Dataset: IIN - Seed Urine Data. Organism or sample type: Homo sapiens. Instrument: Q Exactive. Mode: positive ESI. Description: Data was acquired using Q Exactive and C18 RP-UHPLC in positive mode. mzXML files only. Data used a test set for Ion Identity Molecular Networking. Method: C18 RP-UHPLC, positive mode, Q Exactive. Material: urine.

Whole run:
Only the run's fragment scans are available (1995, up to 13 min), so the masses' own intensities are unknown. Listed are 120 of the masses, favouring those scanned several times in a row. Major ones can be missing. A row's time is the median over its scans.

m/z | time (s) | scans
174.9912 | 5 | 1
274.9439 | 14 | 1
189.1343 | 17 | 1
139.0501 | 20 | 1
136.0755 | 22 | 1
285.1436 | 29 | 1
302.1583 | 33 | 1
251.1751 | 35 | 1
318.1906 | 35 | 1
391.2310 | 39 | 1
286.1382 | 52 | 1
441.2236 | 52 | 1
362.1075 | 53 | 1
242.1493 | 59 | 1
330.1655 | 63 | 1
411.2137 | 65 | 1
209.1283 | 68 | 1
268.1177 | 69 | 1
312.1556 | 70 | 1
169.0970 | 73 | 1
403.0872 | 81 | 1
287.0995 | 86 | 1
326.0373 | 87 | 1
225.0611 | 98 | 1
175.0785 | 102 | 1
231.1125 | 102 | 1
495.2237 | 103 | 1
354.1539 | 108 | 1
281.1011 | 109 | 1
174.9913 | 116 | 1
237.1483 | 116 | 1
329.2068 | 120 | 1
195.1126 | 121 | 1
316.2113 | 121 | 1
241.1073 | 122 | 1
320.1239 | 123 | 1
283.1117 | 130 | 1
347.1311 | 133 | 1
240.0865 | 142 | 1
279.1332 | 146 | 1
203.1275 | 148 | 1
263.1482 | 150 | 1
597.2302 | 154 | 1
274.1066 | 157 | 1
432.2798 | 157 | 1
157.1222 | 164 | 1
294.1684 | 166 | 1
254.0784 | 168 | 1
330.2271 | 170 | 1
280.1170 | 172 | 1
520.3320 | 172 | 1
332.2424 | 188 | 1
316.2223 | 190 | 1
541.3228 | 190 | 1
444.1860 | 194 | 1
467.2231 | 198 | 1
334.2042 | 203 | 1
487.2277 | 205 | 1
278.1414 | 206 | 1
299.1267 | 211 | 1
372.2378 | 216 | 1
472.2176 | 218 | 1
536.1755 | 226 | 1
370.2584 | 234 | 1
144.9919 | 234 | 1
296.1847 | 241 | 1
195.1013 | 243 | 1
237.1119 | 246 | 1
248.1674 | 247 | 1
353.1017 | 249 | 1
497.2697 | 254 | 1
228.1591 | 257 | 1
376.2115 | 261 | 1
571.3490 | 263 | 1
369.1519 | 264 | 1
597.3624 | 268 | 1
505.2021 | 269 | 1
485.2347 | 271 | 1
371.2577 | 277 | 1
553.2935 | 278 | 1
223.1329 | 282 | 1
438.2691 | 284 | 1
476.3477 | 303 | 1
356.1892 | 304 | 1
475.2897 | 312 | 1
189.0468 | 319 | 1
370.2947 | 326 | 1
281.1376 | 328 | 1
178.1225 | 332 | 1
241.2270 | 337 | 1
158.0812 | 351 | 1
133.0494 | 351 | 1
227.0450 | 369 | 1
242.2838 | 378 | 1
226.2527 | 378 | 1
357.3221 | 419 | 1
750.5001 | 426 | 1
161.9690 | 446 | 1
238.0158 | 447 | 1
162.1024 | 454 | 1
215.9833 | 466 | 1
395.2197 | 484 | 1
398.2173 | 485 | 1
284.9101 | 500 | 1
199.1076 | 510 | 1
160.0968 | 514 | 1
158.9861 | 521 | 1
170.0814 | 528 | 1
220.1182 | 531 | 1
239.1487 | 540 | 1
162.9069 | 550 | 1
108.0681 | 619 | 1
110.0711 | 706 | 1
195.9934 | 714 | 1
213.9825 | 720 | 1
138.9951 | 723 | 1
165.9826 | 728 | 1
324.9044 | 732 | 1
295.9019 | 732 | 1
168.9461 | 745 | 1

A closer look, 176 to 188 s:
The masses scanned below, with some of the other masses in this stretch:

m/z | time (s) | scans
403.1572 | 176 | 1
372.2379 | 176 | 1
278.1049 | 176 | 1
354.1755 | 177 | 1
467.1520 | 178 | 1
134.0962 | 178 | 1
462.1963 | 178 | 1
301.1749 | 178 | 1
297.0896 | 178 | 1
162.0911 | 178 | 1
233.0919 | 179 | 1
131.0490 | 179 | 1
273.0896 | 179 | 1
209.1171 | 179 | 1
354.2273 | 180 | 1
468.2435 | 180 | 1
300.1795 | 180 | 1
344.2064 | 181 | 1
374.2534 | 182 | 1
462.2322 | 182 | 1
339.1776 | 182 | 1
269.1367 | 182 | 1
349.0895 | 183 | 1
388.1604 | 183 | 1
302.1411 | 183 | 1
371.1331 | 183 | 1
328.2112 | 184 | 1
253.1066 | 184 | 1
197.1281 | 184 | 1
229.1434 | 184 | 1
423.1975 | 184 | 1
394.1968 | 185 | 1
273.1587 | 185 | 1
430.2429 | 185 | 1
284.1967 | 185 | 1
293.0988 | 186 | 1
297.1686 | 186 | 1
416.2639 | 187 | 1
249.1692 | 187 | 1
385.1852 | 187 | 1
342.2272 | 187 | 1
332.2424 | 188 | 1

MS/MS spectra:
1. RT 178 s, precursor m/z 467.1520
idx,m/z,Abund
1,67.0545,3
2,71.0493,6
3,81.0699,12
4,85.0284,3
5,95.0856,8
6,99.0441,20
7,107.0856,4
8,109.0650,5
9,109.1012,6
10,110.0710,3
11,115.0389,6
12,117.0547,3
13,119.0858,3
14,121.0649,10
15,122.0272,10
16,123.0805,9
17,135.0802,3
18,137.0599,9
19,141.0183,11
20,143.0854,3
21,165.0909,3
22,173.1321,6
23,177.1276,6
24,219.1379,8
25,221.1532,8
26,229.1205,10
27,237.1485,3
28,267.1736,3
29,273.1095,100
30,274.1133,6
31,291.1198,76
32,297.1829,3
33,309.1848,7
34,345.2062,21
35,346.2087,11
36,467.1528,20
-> Losses from the precursor: C6H8O6 to 291.1198. Fragment formulas: 291.1198 C14H20NaO5+, 273.1095 C14H18NaO4+, 99.0441 C5H7O2+. Ion formula probably C20H28NaO11+. Estimated probability 0.82.

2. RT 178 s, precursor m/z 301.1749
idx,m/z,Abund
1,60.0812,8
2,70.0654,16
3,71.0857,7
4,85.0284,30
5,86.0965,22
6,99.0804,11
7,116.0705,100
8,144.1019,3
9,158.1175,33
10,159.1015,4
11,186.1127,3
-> Assigned ions: 158.1175 C8H16NO2+, 116.0705 C5H10NO2+, 86.0965 C5H12N+, 85.0284 C4H5O2+. Likely formula C14H24N2O5 ([M+H]+, ion C14H25N2O5+). Estimated probability 0.96. Likely class: Carboxylic acids and derivatives.
Candidates for C14H24N2O5 [M+H]+, with the chance of each:
  CCC(C)C(NC(=O)C(C)O)C(=O)N1CCCC1C(=O)O (in silico): 0.14
  none of these: 0.86

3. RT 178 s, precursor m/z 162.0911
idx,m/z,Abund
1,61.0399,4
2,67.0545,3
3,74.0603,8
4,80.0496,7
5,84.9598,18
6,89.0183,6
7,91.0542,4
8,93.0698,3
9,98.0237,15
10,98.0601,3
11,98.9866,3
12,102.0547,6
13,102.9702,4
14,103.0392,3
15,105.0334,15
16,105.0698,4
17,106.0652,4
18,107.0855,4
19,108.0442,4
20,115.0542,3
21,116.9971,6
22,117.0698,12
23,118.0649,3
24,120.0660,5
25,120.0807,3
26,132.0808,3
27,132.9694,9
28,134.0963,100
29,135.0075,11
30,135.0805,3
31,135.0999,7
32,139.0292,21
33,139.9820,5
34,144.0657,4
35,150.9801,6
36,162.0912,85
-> Losses from the precursor: CO to 134.0963, CH3NO to 117.0698. Fragments: 134.0963 C9H12N+, 105.0334 C7H5O+. Likely formula C10H11NO ([M+H]+, ion C10H12NO+). Estimated probability 0.82.

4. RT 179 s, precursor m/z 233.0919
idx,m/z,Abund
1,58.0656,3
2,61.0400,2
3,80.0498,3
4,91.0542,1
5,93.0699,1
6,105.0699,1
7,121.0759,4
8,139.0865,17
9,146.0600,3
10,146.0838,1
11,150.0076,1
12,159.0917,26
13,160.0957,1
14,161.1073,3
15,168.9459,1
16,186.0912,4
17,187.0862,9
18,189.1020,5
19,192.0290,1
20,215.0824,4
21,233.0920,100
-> Assigned ions: 189.1020 C11H13N2O+, 187.0862 C11H11N2O+, 159.0917 C10H11N2+. Likely formula C12H12N2O3 ([M+H]+, ion C12H13N2O3+). Estimated probability 0.98.

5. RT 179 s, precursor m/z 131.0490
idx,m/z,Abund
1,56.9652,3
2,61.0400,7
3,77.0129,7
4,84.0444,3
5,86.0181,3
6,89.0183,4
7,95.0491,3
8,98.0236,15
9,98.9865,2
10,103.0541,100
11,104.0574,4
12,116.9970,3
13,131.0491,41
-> Ion formula C9H7O+; adduct and structure open. Estimated probability 0.94.
Candidates, with the chance of each:
  Indenone, O=C1C=Cc2ccccc21 as [M+H]+: 0.05
  Cinnamic acid, O=C(O)C=Cc1ccccc1 as [M+H-H2O]+: 0.05
  none of these: 0.90

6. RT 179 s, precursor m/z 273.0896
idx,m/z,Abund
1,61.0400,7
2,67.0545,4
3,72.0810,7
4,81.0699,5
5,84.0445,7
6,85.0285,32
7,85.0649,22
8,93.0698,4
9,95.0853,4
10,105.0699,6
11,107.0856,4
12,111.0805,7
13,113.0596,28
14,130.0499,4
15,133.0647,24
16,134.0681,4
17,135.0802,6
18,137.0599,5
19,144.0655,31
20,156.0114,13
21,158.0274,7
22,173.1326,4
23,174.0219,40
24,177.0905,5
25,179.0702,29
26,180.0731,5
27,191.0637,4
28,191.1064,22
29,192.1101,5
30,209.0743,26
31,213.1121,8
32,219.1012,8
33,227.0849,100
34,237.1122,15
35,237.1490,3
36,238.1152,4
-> Losses from the precursor: CH2O2 to 227.0849, CH2O2 + H2O to 209.0743. Assigned product ions: 227.0849 C10H15N2O2S+, 179.0702 C10H11O3+, 174.0219 C6H8NO3S+, 144.0655 C6H10NO3+, 113.0596 C6H9O2+, 85.0285 C4H5O2+. Likely formula C11H16N2O4S ([M+H]+, ion C11H17N2O4S+). Estimated probability 0.78.

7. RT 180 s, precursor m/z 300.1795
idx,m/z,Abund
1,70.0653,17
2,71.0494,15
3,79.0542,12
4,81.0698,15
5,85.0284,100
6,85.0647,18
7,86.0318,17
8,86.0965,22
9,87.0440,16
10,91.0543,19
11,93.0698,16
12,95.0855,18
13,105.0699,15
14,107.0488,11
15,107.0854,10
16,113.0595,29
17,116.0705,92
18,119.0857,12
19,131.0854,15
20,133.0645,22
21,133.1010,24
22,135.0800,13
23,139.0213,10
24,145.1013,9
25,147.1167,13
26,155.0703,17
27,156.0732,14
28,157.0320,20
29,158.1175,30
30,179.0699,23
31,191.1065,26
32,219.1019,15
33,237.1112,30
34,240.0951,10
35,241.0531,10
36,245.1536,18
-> Assigned ions: 158.1175 C8H16NO2+, 116.0705 C5H10NO2+, 85.0284 C4H5O2+. Ion formula probably C15H26NO5+. Estimated probability 0.72.

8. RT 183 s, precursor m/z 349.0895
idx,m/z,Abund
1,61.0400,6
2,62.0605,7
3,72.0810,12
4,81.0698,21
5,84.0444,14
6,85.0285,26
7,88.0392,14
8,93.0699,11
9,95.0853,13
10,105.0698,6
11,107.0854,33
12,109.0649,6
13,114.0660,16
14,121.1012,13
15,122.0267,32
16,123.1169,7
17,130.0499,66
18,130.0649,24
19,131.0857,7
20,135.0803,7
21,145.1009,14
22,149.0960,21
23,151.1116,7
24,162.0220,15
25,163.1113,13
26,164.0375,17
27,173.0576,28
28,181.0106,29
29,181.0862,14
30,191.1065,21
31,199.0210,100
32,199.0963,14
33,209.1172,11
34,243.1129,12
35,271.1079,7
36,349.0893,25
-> Assigned product ions: 199.0210 C6H8NaO6+, 181.0106 C6H6NaO5+, 107.0854 C8H11+. Likely formula C15H18O8 ([M+Na]+, ion C15H18NaO8+). Estimated probability 0.95.

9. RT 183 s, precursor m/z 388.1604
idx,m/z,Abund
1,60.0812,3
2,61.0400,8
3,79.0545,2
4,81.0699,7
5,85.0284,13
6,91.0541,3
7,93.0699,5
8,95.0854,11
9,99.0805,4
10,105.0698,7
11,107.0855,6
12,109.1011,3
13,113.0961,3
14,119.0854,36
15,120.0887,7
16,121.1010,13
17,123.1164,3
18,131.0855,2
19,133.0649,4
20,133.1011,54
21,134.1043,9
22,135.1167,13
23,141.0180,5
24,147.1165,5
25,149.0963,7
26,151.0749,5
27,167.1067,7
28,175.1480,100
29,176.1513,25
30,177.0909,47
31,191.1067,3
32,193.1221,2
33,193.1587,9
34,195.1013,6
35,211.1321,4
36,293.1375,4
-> Assigned ions: 175.1480 C13H19+, 133.1011 C10H13+. Likely formula C17H22O9 ([M+NH4]+, ion C17H26NO9+). Estimated probability 0.98.

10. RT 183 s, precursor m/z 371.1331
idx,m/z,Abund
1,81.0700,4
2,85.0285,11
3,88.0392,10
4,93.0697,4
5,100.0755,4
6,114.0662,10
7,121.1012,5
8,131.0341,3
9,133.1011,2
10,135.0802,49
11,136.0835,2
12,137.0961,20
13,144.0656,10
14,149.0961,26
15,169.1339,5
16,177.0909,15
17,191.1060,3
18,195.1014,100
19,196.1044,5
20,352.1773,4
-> Appears at about the same time as scan 9, and the two masses fit one molecule, C17H22O9, as [M+NH4]+ there and [M+H]+ here. So this ion is probably C17H23O9+.

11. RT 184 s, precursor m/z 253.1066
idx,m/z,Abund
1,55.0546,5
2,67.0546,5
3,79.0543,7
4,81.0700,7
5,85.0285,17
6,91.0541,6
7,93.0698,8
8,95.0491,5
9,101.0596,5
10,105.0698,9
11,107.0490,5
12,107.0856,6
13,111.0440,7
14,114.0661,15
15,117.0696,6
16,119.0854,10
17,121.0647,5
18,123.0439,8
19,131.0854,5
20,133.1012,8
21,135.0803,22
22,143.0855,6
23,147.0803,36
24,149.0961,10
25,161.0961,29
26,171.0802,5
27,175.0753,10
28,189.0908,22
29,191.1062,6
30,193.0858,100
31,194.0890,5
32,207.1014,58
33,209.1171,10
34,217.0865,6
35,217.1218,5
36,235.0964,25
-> Fragment formulas: 207.1014 C12H15O3+, 193.0858 C11H13O3+, 147.0803 C10H11O+. Likely formula C13H16O5 ([M+H]+, ion C13H17O5+). Estimated probability 0.79.

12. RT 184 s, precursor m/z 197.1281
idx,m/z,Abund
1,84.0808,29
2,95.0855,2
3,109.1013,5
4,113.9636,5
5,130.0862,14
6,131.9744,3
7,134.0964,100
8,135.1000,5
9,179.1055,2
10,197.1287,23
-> Peaks explained: 134.0964 C9H12N+, 130.0862 C6H12NO2+, 109.1013 C8H13+, 84.0808 C5H10N+. Ion formula C10H17N2O2+; adduct and structure open. Estimated probability 1.00. Likely class: Carboxylic acids and derivatives.

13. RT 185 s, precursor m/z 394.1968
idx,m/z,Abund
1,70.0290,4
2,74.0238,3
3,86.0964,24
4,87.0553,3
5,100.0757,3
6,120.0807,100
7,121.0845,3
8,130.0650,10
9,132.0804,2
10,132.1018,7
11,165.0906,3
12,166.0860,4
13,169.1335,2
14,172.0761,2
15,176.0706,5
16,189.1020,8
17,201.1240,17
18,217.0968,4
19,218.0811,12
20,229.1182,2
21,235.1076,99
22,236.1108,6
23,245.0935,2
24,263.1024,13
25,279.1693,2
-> Fragment formulas: 235.1076 C12H15N2O3+, 120.0807 C8H10N+, 86.0964 C5H12N+. Tentatively Leu-Phe-Asp, CC(C)CC(N)C(=O)NC(Cc1ccccc1)C(=O)NC(CC(=O)O)C(=O)O or a related isomer (C19H27N3O6, [M+H]+). Estimated probability 0.51.

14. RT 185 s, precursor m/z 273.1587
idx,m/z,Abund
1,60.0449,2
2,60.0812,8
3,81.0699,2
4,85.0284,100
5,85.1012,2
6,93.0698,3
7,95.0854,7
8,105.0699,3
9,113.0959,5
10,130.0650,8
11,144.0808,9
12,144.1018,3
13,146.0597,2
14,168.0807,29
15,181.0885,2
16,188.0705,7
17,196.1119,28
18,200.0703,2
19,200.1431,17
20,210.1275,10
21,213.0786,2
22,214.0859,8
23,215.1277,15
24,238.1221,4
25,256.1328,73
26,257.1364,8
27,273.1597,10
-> Reads as calcium adduct ion (CaC10H28NO3Na+). Estimated probability 0.50.

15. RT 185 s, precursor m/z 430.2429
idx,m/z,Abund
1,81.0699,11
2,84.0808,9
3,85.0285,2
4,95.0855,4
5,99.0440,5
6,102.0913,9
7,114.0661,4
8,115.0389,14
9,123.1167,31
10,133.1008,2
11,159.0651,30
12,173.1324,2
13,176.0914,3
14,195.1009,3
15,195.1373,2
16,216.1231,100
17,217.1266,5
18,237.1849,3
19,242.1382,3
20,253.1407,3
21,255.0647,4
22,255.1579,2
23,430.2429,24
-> Fragments: 216.1231 C10H18NO4+, 159.0651 C7H11O4+, 123.1167 C9H15+. Likely COC(=O)CCC(=O)OCCN1C(C)(C)CC(OC(=O)CCC(=O)OC)CC1(C)C (C21H35NO8, [M+H]+). Estimated probability 0.77.
Candidates for C21H35NO8 [M+H]+, with the chance of each:
  COC(=O)CCC(=O)OCCN1C(C)(C)CC(OC(=O)CCC(=O)OC)CC1(C)C: 0.77
  none of these: 0.23

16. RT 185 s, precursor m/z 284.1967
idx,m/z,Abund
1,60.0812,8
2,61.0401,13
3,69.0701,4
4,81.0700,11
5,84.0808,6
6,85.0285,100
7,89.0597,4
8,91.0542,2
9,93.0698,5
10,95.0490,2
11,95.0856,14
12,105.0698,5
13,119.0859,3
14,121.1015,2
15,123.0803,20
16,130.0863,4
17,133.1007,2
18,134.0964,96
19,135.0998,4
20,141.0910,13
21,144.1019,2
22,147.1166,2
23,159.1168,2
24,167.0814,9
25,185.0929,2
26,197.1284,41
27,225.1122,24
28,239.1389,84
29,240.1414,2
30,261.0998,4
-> Losses from the precursor: C2H7N to 239.1389. By mass alone: 141.0910 C8H13O2+, 134.0964 C9H12N+, 123.0803 C8H11O+, 95.0856 C7H11+, 85.0285 C4H5O2+. Possible markers: 85.0285 (the acylcarnitine marker). Formula candidates: C14H26N3O3+, score 0.43.

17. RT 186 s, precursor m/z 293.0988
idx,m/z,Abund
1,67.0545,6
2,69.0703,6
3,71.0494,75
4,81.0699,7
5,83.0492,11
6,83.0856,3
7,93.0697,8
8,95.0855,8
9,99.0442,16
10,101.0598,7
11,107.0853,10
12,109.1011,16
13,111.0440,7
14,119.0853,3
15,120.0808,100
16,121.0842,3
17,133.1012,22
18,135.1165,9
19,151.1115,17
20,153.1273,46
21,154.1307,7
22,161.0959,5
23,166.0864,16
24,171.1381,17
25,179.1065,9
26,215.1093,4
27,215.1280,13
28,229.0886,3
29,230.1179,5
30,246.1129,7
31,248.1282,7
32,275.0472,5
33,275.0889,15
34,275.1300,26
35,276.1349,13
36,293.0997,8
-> Losses from the precursor: H2O to 275.0889. Formula candidates: C11H21N2O3S2+, score 0.57; C10H17N2O8+, score 0.19. If right, neutral C11H20N2O3S2, [M+H]+. If C11H21N2O3S2+: fragment formulas: 120.0808 C8H10N+, 71.0494 C4H7O+.

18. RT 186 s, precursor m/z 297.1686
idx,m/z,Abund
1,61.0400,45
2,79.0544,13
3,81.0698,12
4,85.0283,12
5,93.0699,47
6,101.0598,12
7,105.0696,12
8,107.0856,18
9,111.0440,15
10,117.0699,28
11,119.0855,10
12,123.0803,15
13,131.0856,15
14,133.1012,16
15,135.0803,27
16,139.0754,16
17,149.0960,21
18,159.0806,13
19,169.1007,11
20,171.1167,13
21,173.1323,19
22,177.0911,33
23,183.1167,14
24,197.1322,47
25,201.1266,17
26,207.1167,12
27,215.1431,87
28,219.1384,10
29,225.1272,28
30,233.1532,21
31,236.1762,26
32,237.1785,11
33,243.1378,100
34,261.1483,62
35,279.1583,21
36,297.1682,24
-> Ion formula probably C16H25O5+. Another ion of the same compound would help confirm this. Estimated probability 0.72.

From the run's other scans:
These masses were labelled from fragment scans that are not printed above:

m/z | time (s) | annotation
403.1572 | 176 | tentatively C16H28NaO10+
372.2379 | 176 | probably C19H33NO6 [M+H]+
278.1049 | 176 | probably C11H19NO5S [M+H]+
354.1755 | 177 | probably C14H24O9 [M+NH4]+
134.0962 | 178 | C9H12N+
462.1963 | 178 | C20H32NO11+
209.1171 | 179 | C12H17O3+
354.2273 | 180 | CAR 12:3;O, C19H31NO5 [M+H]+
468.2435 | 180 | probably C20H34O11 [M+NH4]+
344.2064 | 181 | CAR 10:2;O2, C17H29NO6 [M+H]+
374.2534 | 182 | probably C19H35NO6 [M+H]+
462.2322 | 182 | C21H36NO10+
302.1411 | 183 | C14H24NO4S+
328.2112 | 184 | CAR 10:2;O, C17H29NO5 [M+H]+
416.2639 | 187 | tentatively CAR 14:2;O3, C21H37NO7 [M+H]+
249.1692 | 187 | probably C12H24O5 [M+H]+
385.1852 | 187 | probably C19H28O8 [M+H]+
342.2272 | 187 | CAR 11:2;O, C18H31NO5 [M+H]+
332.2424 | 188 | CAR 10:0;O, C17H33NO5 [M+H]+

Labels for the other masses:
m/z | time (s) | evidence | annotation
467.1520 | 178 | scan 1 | tentatively C20H28NaO11+
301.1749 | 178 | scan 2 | probably C14H24N2O5 [M+H]+
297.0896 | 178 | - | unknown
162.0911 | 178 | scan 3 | probably C10H11NO [M+H]+
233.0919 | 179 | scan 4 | probably C12H12N2O3 [M+H]+
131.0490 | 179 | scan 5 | C9H7O+
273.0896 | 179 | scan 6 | probably C11H16N2O4S [M+H]+
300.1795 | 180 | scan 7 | tentatively C15H26NO5+
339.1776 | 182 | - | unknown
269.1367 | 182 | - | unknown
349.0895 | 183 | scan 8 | probably C15H18O8 [M+Na]+
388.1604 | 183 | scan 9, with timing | probably [M+NH4]+ of the molecule that gives 371.1331 (C17H22O9)
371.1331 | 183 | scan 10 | probably C17H22O9 [M+H]+
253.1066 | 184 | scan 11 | probably C13H16O5 [M+H]+
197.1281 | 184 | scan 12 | C10H17N2O2+
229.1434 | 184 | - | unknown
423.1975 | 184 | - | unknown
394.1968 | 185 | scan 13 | tentatively Leu-Phe-Asp or an isomer, C19H27N3O6 [M+H]+
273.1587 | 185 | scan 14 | probably a calcium adduct ion
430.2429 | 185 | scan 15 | likely COC(=O)CCC(=O)OCCN1C(C)(C)CC(OC(=O)CCC(=O)OC)CC1(C)C, C21H35NO8 [M+H]+, usually a lab contaminant
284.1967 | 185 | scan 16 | unknown
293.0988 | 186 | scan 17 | unknown
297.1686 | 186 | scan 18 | tentatively C16H25O5+

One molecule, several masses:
- At 183 s, 2 masses probably come from one molecule, C17H22O9: 371.1331 [M+H]+ and 388.1604 [M+NH4]+.